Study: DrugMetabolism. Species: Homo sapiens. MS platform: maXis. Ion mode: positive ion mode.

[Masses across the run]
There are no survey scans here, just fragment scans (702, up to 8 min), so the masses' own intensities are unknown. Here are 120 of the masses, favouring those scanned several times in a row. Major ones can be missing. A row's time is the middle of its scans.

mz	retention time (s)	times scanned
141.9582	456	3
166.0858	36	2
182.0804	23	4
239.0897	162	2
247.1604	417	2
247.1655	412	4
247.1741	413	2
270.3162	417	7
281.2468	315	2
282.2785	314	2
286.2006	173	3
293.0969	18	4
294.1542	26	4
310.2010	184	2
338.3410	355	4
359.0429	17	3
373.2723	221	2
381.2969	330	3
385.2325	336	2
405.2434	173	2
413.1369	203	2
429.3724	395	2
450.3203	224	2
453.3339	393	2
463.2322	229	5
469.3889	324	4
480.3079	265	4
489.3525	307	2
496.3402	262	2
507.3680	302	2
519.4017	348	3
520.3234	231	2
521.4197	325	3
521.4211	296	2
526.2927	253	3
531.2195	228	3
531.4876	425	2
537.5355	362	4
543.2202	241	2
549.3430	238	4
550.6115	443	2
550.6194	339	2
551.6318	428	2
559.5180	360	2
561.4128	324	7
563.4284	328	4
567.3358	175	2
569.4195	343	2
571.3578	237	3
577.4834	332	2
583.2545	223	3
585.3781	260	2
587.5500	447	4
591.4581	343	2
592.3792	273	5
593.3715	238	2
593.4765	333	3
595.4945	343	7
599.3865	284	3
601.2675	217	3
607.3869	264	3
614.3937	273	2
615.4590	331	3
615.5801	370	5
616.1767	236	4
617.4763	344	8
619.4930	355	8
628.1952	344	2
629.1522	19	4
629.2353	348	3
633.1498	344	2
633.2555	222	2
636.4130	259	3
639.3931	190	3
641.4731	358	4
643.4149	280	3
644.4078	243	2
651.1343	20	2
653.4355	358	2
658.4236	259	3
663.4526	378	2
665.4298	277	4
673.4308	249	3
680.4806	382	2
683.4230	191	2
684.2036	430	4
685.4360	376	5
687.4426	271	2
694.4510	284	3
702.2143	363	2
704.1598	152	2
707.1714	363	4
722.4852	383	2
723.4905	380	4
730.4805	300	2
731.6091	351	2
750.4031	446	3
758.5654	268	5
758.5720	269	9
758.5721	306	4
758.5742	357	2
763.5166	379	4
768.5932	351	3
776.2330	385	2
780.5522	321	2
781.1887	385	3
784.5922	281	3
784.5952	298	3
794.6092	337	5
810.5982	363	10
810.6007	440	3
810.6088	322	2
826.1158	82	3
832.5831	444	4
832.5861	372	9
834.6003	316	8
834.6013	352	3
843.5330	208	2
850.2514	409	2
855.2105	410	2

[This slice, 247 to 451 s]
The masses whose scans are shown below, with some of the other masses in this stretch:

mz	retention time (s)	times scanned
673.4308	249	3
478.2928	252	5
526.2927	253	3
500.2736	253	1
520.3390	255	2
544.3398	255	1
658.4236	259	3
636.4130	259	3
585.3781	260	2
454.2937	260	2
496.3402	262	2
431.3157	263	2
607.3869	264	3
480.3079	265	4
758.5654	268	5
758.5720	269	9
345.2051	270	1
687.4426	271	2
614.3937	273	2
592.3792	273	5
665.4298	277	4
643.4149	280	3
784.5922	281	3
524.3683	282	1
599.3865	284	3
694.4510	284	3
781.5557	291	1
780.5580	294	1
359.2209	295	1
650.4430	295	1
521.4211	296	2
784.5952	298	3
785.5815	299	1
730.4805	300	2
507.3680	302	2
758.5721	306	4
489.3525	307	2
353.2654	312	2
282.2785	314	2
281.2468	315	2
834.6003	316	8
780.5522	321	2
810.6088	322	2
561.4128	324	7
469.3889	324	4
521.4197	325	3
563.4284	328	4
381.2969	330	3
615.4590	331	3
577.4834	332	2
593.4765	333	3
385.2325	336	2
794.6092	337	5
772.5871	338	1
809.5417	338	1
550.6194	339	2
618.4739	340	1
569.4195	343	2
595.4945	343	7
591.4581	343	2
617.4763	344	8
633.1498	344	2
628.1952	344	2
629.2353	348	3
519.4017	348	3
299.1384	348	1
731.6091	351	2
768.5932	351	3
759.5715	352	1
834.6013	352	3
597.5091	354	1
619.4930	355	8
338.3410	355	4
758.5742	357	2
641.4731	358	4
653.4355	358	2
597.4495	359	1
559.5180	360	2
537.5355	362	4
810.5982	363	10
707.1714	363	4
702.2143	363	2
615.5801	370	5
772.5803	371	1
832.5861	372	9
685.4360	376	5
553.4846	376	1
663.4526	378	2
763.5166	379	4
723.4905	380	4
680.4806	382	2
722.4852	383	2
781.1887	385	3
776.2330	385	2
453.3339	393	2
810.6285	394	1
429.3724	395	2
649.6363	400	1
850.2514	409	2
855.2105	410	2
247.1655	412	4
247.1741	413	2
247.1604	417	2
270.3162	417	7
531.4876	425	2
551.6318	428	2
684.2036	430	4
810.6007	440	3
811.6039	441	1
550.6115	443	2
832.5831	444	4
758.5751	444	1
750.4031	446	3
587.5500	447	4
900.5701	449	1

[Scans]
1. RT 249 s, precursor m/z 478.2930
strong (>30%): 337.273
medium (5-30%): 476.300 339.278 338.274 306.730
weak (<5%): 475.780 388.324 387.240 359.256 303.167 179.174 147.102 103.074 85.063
Fragments are those of a lysophosphatidylethanolamine. Mass fits LPE 18:2, C23H44NO7P, as [M+H]+.
Peak formulas, by exact mass:
337.273: C21H37O3+ (loss of C2H8NO4P)
147.102: C7H15O3+
103.074: C5H11O2+
85.063: C5H9O+

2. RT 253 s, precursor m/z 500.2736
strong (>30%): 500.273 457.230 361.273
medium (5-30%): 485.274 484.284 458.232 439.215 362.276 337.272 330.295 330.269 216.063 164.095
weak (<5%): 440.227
Appears at about the same time as scan 1, and the two masses fit one molecule, C23H44NO7P, as [M+H]+ there and [M+Na]+ here. Probably LPE 18:2, C23H44NO7P, as [M+Na]+. (p = 0.71).
Peak formulas, by exact mass:
500.273: precursor
457.230: C21H39NaO7P+ (loss of C2H5N)
439.215: C21H37NaO6P+ (loss of C2H7NO)

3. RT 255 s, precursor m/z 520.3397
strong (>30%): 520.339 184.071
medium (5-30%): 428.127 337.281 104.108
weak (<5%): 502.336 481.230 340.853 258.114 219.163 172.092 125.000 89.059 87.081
[M+H]+ of LPC 18:2, C26H50NO7P (rule-based lipid annotation).
Peak formulas, by exact mass:
520.339: precursor
258.114: C15H16NO3+
184.071: C5H15NO4P+
125.000: C2H6O4P+
104.108: C5H14NO+
87.081: C5H11O+

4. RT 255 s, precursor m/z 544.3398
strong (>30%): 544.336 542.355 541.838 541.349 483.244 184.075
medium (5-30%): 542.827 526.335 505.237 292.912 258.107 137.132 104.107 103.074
LPC 20:4, C28H50NO7P, [M+H]+; lysophosphatidylcholine by its class-specific fragments.
Peak formulas, by exact mass:
544.336: precursor
258.107: C8H21NO6P+
137.132: C10H17+
104.107: C5H14NO+
103.074: C5H11O2+

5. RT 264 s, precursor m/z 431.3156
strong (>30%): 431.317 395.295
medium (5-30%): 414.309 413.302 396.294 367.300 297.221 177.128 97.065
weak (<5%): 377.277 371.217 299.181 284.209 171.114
Ion formula C27H43O4+; adduct and structure open. (p = 0.98).
Peak formulas, by exact mass:
431.317: precursor
413.302: C27H41O3+ (loss of H2O)
395.295: C27H39O2+ (loss of 2 H2O)
367.300: C26H39O+ (loss of CH2O2 + H2O)
297.221: C21H29O+ (loss of C6H14O3)
177.128: C12H17O+
171.114: C13H15+
97.065: C6H9O+

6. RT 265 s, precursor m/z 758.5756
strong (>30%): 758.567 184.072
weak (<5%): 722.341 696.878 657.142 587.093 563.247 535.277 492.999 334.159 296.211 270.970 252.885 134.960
Probably PC 34:2, C42H80NO8P, as [M+H]+. A better scan would help confirm this. (p = 0.76).
Peak formulas, by exact mass:
758.567: precursor
184.072: C5H15NO4P+

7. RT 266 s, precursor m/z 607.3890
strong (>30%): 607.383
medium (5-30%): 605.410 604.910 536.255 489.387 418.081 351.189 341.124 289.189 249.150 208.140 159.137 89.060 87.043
Fragments with one fitting formula: 89.060 C4H9O2+, 87.043 C4H7O2+. Often a marker: 89.060 (polyethylene glycol unit); isomers are possible.

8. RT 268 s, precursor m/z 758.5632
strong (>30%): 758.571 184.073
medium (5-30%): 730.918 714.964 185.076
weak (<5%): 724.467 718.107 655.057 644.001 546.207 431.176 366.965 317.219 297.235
Best ion formula, uncertain: C42H81NO8P+. (p = 0.58).
Peak formulas, by exact mass:
758.571: precursor
184.073: C5H15NO4P+

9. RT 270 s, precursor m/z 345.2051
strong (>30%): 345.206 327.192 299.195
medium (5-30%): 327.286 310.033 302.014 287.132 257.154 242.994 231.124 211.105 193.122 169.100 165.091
Tentatively 11-Nor-9-carboxy-.DELTA.9-THC, CCCCCc1cc(O)c2c(c1)OC(C)(C)C1CCC(C(=O)O)=CC21 (C21H28O4, [M+H]+).

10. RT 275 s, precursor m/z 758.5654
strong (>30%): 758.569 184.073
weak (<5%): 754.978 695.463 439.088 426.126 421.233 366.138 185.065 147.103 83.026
Lipid: PC 34:2 (C42H80NO8P, [M+H]+).

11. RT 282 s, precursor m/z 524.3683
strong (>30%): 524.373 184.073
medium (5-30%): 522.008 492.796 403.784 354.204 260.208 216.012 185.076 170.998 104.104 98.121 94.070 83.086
Best ion formula, uncertain: C26H55NO7P+. (p = 0.74). Likely class: Glycerophospholipids.
Peak formulas, by exact mass:
524.373: precursor
354.204: C15H33NO6P+ (loss of C11H22O)
184.073: C5H15NO4P+
83.086: C6H11+

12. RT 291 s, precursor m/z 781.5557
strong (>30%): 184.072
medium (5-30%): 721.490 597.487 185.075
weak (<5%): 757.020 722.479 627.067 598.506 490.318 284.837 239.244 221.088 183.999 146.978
Best ion formula, uncertain: C44H79NO8P+. The selected precursor is its M+1 isotope peak. (p = 0.66)

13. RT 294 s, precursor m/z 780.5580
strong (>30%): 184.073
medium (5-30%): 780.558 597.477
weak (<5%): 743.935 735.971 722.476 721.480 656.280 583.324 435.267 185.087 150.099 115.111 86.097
A weak lead: PC 36:5, C44H78NO8P, [M+H]+. A better scan would help confirm this. (p = 0.59).
Peak formulas, by exact mass:
780.558: precursor
184.073: C5H15NO4P+

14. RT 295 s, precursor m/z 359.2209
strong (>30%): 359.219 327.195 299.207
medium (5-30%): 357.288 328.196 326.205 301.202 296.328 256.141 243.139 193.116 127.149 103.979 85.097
Best ion formula, uncertain: C22H31O4+. A better scan would help confirm this. (p = 0.74).
Peak formulas, by exact mass:
359.219: precursor
327.195: C21H27O3+ (loss of CH4O)
243.139: C16H19O2+ (loss of C6H12O2)
127.149: C9H19+

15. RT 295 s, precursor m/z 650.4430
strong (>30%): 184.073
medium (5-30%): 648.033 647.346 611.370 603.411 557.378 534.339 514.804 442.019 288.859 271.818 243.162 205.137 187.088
A weak lead: PC 25:1;O, C33H64NO9P, [M+H]+. A better scan would help confirm this. (p = 0.69).
Peak formulas, by exact mass:
557.378: C27H58O9P+ (loss of C6H7N)

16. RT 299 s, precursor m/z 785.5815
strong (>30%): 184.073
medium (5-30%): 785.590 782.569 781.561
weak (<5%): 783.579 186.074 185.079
Best ion formula, uncertain: C43H82N2O8P+. A better scan would help confirm this. (p = 0.88).
Peak formulas, by exact mass:
185.079: C9H13O4+
184.073: C5H15NO4P+

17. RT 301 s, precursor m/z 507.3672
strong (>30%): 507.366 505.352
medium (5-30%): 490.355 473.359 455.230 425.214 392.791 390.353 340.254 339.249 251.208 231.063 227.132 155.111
Best ion formula, uncertain: C30H51O6+. A better scan would help confirm this.

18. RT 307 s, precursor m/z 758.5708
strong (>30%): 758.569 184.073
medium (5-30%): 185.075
Likely formula C42H80NO8P ([M+H]+, ion C42H81NO8P+). (p = 0.95).
Peak formulas, by exact mass:
758.569: precursor
184.073: C5H15NO4P+

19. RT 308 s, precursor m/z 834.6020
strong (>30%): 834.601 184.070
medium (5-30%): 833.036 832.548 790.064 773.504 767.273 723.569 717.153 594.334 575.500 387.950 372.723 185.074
Level 3: PC 40:6 | C48H84NO8P | [M+H]+. Only the total of carbons and double bonds is known.
Peak formulas, by exact mass:
834.601: precursor
575.500: C37H67O4+

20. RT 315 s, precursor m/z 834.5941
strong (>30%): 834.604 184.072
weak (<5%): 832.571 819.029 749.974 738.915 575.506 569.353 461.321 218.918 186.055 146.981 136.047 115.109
A weak lead: PC 40:6, C48H84NO8P, [M+H]+. A better scan would help confirm this. (p = 0.69).
Peak formulas, by exact mass:
834.604: precursor
575.506: C37H67O4+
186.055: C11H8NO2+
184.072: C5H15NO4P+

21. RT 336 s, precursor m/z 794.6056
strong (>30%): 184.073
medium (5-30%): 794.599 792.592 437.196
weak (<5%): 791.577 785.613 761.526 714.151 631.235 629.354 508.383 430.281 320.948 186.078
Lipid: PC O-38:5 (C46H84NO7P, [M+H]+). Sum composition; the individual chains are not resolved.

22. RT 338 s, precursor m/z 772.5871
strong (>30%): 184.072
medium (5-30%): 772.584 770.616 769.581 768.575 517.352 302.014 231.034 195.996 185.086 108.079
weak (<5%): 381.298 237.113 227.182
Best ion formula, uncertain: C43H83NO8P+. (p = 0.75).
Peak formulas, by exact mass:
772.584: precursor
381.298: C23H41O4+
237.113: C13H17O4+
184.072: C5H15NO4P+
108.079: C7H10N+

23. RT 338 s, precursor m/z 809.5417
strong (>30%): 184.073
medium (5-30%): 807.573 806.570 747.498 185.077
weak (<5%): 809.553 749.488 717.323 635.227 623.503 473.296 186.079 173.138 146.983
Best ion formula, uncertain: C44H78N2O9P+. (p = 0.58).
Peak formulas, by exact mass:
184.073: C5H15NO4P+
146.983: C4H4O4P+

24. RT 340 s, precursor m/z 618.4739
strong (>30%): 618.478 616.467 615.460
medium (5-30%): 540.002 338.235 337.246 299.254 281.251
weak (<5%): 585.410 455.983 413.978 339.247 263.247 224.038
Best ion formula, uncertain: C36H66NaO6+. The selected precursor is its M+1 isotope peak.

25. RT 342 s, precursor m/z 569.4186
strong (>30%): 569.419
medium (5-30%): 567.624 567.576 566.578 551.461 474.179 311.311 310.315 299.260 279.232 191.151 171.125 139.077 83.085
Fragments with one fitting formula: 83.085 C6H11+.

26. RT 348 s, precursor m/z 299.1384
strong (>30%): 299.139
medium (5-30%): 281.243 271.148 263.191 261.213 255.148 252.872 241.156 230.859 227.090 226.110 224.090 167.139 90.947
Best ion formula, uncertain: C17H19N2O3+. A better scan would help confirm this.

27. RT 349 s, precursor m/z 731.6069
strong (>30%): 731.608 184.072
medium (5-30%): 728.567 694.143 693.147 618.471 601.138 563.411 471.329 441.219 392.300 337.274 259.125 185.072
sphingomyelin; SM 36:1;O2; C41H83N2O6P; [M+H]+. Only the total of carbons and double bonds is known.
Peak formulas, by exact mass:
731.608: precursor
563.411: C29H60N2O6P+ (loss of C12H24)
184.072: C5H15NO4P+

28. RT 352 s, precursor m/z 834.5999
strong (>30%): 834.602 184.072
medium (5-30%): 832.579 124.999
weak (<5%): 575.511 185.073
Fragments are those of a phosphatidylcholine. Mass fits PC 40:6, C48H84NO8P, as [M+H]+. Only the total of carbons and double bonds is known.
Peak formulas, by exact mass:
834.602: precursor
184.072: C5H15NO4P+
124.999: C2H6O4P+

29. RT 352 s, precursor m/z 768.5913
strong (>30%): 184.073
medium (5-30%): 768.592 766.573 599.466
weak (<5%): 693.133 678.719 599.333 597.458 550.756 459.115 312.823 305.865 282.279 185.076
[M+H]+ of PC O-36:4, C44H82NO7P (rule-based lipid annotation). Only the total of carbons and double bonds is known.
Peak formulas, by exact mass:
768.592: precursor
184.073: C5H15NO4P+

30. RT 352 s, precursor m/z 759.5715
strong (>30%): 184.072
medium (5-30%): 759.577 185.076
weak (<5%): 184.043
Probably PC 34:2, C42H80NO8P, as [M+H]+. The selected precursor is its M+1 isotope peak. (p = 0.89)

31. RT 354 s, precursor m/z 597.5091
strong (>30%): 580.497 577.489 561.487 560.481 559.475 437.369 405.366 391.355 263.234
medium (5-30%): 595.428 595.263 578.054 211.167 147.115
Best ion formula, uncertain: C36H69O6+.

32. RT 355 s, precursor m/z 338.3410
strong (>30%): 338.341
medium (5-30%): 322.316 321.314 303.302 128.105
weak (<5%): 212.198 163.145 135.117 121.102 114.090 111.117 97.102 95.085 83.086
[M+H]+ of FA 22:1 amide, C22H43NO. (p = 0.95).
Peak formulas, by exact mass:
338.341: precursor
321.314: C22H41O+ (loss of NH3)
303.302: C22H39+ (loss of H2O + NH3)
212.198: C13H26NO+ (loss of C9H18)
135.117: C10H15+
128.105: C7H14NO+
121.102: C9H13+
114.090: C6H12NO+
111.117: C8H15+
97.102: C7H13+
95.085: C7H11+
83.086: C6H11+

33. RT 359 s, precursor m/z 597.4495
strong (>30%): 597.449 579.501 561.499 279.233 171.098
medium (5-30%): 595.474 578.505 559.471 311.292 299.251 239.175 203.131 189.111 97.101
Best ion formula, uncertain: C38H61O5+. A better scan would help confirm this. Much of the strong signal is not assigned to this ion.

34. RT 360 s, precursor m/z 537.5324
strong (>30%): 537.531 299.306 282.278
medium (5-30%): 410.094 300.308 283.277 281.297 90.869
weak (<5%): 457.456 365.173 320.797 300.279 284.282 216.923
[M+H]+ of C34H68N2O2; a weak lead is N-[2-(hexadecanoylamino)ethyl]hexadecanamide, CCCCCCCCCCCCCCCC(=O)NCCNC(=O)CCCCCCCCCCCCCCC or something close to it. A better scan would help confirm this. (p = 0.63).
Peak formulas, by exact mass:
537.531: precursor
299.306: C18H39N2O+
282.278: C18H36NO+

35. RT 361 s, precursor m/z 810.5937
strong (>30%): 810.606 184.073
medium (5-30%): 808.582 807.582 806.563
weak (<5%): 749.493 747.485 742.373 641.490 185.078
Likely formula C46H84NO8P ([M+H]+, ion C46H85NO8P+). A better scan would help confirm this. (p = 0.89)

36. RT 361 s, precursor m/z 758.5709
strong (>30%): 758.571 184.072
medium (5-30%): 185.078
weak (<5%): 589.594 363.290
PC 34:2, C42H80NO8P, [M+H]+; phosphatidylcholine by its class-specific fragments.
Peak formulas, by exact mass:
758.571: precursor
184.072: C5H15NO4P+

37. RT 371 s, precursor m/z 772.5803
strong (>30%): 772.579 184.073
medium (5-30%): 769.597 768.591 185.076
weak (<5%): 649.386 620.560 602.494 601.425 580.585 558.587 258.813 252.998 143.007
Best ion formula, uncertain: C43H83NO8P+. (p = 0.75). Likely class: Glycerophospholipids.
Peak formulas, by exact mass:
772.579: precursor
601.425: C33H62O7P+ (loss of C10H21NO)
184.073: C5H15NO4P+

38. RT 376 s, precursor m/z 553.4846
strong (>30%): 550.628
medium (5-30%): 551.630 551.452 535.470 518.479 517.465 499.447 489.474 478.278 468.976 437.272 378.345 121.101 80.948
Neutral losses: H2O to 535.470, 2 H2O to 517.465. Fragments with one fitting formula: 121.101 C9H13+.

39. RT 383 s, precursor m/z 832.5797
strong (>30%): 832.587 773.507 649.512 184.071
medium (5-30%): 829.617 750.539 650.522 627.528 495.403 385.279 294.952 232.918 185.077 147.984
A weak lead: PC 40:7, C48H82NO8P, [M+H]+. A better scan would help confirm this. (p = 0.69).
Peak formulas, by exact mass:
832.587: precursor
773.507: C45H74O8P+ (loss of C3H9N)
750.539: C43H77NO7P+ (loss of C5H6O)
495.403: C30H55O5+
184.071: C5H15NO4P+

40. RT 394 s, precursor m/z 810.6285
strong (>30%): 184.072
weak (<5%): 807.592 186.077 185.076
Best ion formula, uncertain: C47H87NO7P+. The selected precursor is its M+2 isotope peak. (p = 0.63)

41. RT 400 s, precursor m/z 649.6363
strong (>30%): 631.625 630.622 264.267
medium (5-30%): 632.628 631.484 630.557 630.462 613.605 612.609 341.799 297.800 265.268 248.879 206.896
Neutral losses: H2O to 631.625.

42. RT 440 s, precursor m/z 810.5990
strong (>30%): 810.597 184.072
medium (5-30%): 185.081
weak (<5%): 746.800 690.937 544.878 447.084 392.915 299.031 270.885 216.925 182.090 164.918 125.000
Level 3: PC 38:4 | C46H84NO8P | [M+H]+.
Peak formulas, by exact mass:
810.597: precursor
185.081: C9H13O4+
184.072: C5H15NO4P+

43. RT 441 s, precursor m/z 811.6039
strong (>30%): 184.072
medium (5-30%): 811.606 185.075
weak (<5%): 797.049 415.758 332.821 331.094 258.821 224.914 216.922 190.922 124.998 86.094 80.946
Probably PC 38:4, C46H84NO8P, as [M+H]+. The selected precursor is its M+1 isotope peak. (p = 0.85)

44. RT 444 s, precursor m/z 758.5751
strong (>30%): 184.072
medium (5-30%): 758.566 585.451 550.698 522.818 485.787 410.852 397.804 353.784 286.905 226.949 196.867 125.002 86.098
Likely formula C42H80NO8P ([M+H]+, ion C42H81NO8P+). (p = 0.75).
Peak formulas, by exact mass:
758.566: precursor
585.451: C30H66O8P+ (loss of C12H15N)
184.072: C5H15NO4P+

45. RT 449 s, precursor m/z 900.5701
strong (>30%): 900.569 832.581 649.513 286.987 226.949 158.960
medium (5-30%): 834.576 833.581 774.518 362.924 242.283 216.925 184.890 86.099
Best ion formula, uncertain: C49H84NNaO10P+. This ion alone may not settle the call.

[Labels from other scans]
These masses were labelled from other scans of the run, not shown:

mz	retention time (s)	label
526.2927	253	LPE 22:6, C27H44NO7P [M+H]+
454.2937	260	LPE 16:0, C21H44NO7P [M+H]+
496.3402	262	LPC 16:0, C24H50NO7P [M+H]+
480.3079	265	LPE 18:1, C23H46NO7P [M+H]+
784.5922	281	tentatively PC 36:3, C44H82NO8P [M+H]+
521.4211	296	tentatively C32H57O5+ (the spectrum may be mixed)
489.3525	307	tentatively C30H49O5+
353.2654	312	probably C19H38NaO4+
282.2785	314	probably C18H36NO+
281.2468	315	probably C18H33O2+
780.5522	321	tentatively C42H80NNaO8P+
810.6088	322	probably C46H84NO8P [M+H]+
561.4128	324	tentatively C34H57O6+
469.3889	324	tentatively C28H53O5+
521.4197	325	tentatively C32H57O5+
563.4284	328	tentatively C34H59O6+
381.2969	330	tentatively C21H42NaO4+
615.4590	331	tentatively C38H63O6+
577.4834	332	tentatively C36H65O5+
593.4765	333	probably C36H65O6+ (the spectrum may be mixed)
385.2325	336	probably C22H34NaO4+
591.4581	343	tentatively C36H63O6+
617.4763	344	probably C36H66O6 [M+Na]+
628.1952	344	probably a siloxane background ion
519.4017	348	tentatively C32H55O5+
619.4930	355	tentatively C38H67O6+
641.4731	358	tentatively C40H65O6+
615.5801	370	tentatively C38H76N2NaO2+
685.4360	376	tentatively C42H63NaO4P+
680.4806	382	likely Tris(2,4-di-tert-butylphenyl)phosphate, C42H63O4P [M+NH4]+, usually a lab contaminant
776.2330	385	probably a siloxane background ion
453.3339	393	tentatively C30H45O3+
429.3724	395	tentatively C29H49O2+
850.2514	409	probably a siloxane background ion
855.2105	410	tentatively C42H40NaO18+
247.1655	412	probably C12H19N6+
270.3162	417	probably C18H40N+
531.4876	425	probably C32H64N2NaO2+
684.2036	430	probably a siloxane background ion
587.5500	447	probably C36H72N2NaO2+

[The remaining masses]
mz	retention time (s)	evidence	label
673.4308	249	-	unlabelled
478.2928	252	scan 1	LPE 18:2, C23H44NO7P [M+H]+
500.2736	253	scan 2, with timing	probably [M+Na]+ of the molecule that gives 478.2928 (LPE 18:2)
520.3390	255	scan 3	LPC 18:2, C26H50NO7P [M+H]+
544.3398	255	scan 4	LPC 20:4, C28H50NO7P [M+H]+
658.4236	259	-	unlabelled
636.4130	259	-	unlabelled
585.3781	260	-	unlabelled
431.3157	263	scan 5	C27H43O4+
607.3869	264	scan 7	unlabelled
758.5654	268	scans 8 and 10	PC 34:2, C42H80NO8P [M+H]+
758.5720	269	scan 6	likely PC 34:2, C42H80NO8P [M+H]+
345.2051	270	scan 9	tentatively 11-Nor-9-carboxy-.DELTA.9-THC, C21H28O4 [M+H]+
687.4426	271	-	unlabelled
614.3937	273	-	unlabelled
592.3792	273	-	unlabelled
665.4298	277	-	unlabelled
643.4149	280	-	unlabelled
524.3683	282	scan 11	tentatively C26H55NO7P+
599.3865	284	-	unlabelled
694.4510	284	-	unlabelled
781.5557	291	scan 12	perhaps an isotope peak of C44H79NO8P+
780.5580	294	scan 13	tentatively PC 36:5, C44H78NO8P [M+H]+
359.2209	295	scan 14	tentatively C22H31O4+
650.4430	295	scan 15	tentatively PC 25:1;O, C33H64NO9P [M+H]+
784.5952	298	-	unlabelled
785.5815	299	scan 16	tentatively C43H82N2O8P+
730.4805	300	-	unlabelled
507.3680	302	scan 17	tentatively C30H51O6+
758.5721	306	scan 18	probably C42H80NO8P [M+H]+
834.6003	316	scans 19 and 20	PC 40:6, C48H84NO8P [M+H]+
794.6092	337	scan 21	PC O-38:5, C46H84NO7P [M+H]+
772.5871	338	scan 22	tentatively C43H83NO8P+
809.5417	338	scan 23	tentatively C44H78N2O9P+
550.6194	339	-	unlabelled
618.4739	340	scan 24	perhaps an isotope peak of C36H66NaO6+
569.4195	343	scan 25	unlabelled
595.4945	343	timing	probably [M+H]+ of the molecule that gives 617.4763 (C36H66O6)
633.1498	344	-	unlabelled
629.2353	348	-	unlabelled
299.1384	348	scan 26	tentatively C17H19N2O3+
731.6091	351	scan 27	SM 36:1;O2, C41H83N2O6P [M+H]+
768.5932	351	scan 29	PC O-36:4, C44H82NO7P [M+H]+
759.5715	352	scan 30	perhaps an isotope peak of C42H81NO8P+
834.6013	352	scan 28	PC 40:6, C48H84NO8P [M+H]+
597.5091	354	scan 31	tentatively C36H69O6+
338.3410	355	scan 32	FA 22:1 amide, C22H43NO [M+H]+, usually a lab contaminant
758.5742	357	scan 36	PC 34:2, C42H80NO8P [M+H]+
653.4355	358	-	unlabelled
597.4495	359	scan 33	tentatively C38H61O5+ (the spectrum may be mixed)
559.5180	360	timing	probably [M+Na]+ of the molecule that gives 537.5355 (tentatively N-[2-(hexadecanoylamino)ethyl]hexadecanamide or an isomer), usually a lab contaminant
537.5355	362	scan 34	tentatively N-[2-(hexadecanoylamino)ethyl]hexadecanamide or an isomer, C34H68N2O2 [M+H]+, usually a lab contaminant
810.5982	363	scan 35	probably C46H84NO8P [M+H]+
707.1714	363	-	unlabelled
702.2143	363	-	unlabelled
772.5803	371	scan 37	tentatively C43H83NO8P+
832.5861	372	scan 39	tentatively PC 40:7, C48H82NO8P [M+H]+
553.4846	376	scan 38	unlabelled
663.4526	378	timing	probably [M+H]+ of the molecule that gives 680.4806 (likely Tris(2,4-di-tert-butylphenyl)phosphate), usually a lab contaminant
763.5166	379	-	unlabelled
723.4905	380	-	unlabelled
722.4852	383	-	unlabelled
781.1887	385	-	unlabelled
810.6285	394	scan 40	perhaps an isotope peak of C47H87NO7P+
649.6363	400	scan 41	unlabelled
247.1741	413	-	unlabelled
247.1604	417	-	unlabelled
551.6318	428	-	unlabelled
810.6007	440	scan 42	PC 38:4, C46H84NO8P [M+H]+
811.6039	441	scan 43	perhaps an isotope peak of C46H85NO8P+
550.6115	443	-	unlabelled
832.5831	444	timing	probably [M+Na]+ of the molecule that gives 810.6007 (PC 38:4)
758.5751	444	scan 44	probably C42H80NO8P [M+H]+
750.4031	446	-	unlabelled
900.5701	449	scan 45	tentatively C49H84NNaO10P+

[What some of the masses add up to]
- At 252 s, 2 masses probably come from one molecule, LPE 18:2 (C23H44NO7P): 478.2928 [M+H]+ and 500.2736 [M+Na]+.
- At 344 s, 2 masses probably come from one molecule, C36H66O6: 617.4763 [M+Na]+ and 595.4945 [M+H]+.
- At 362 s, 2 masses probably come from one molecule, tentatively N-[2-(hexadecanoylamino)ethyl]hexadecanamide or an isomer (C34H68N2O2), usually a lab contaminant: 537.5355 [M+H]+ and 559.5180 [M+Na]+.
- At 382 s, 2 masses probably come from one molecule, likely Tris(2,4-di-tert-butylphenyl)phosphate (C42H63O4P), usually a lab contaminant: 680.4806 [M+NH4]+ and 663.4526 [M+H]+.
- At 440 s, 2 masses probably come from one molecule, PC 38:4 (C46H84NO8P): 810.6007 [M+H]+ and 832.5831 [M+Na]+.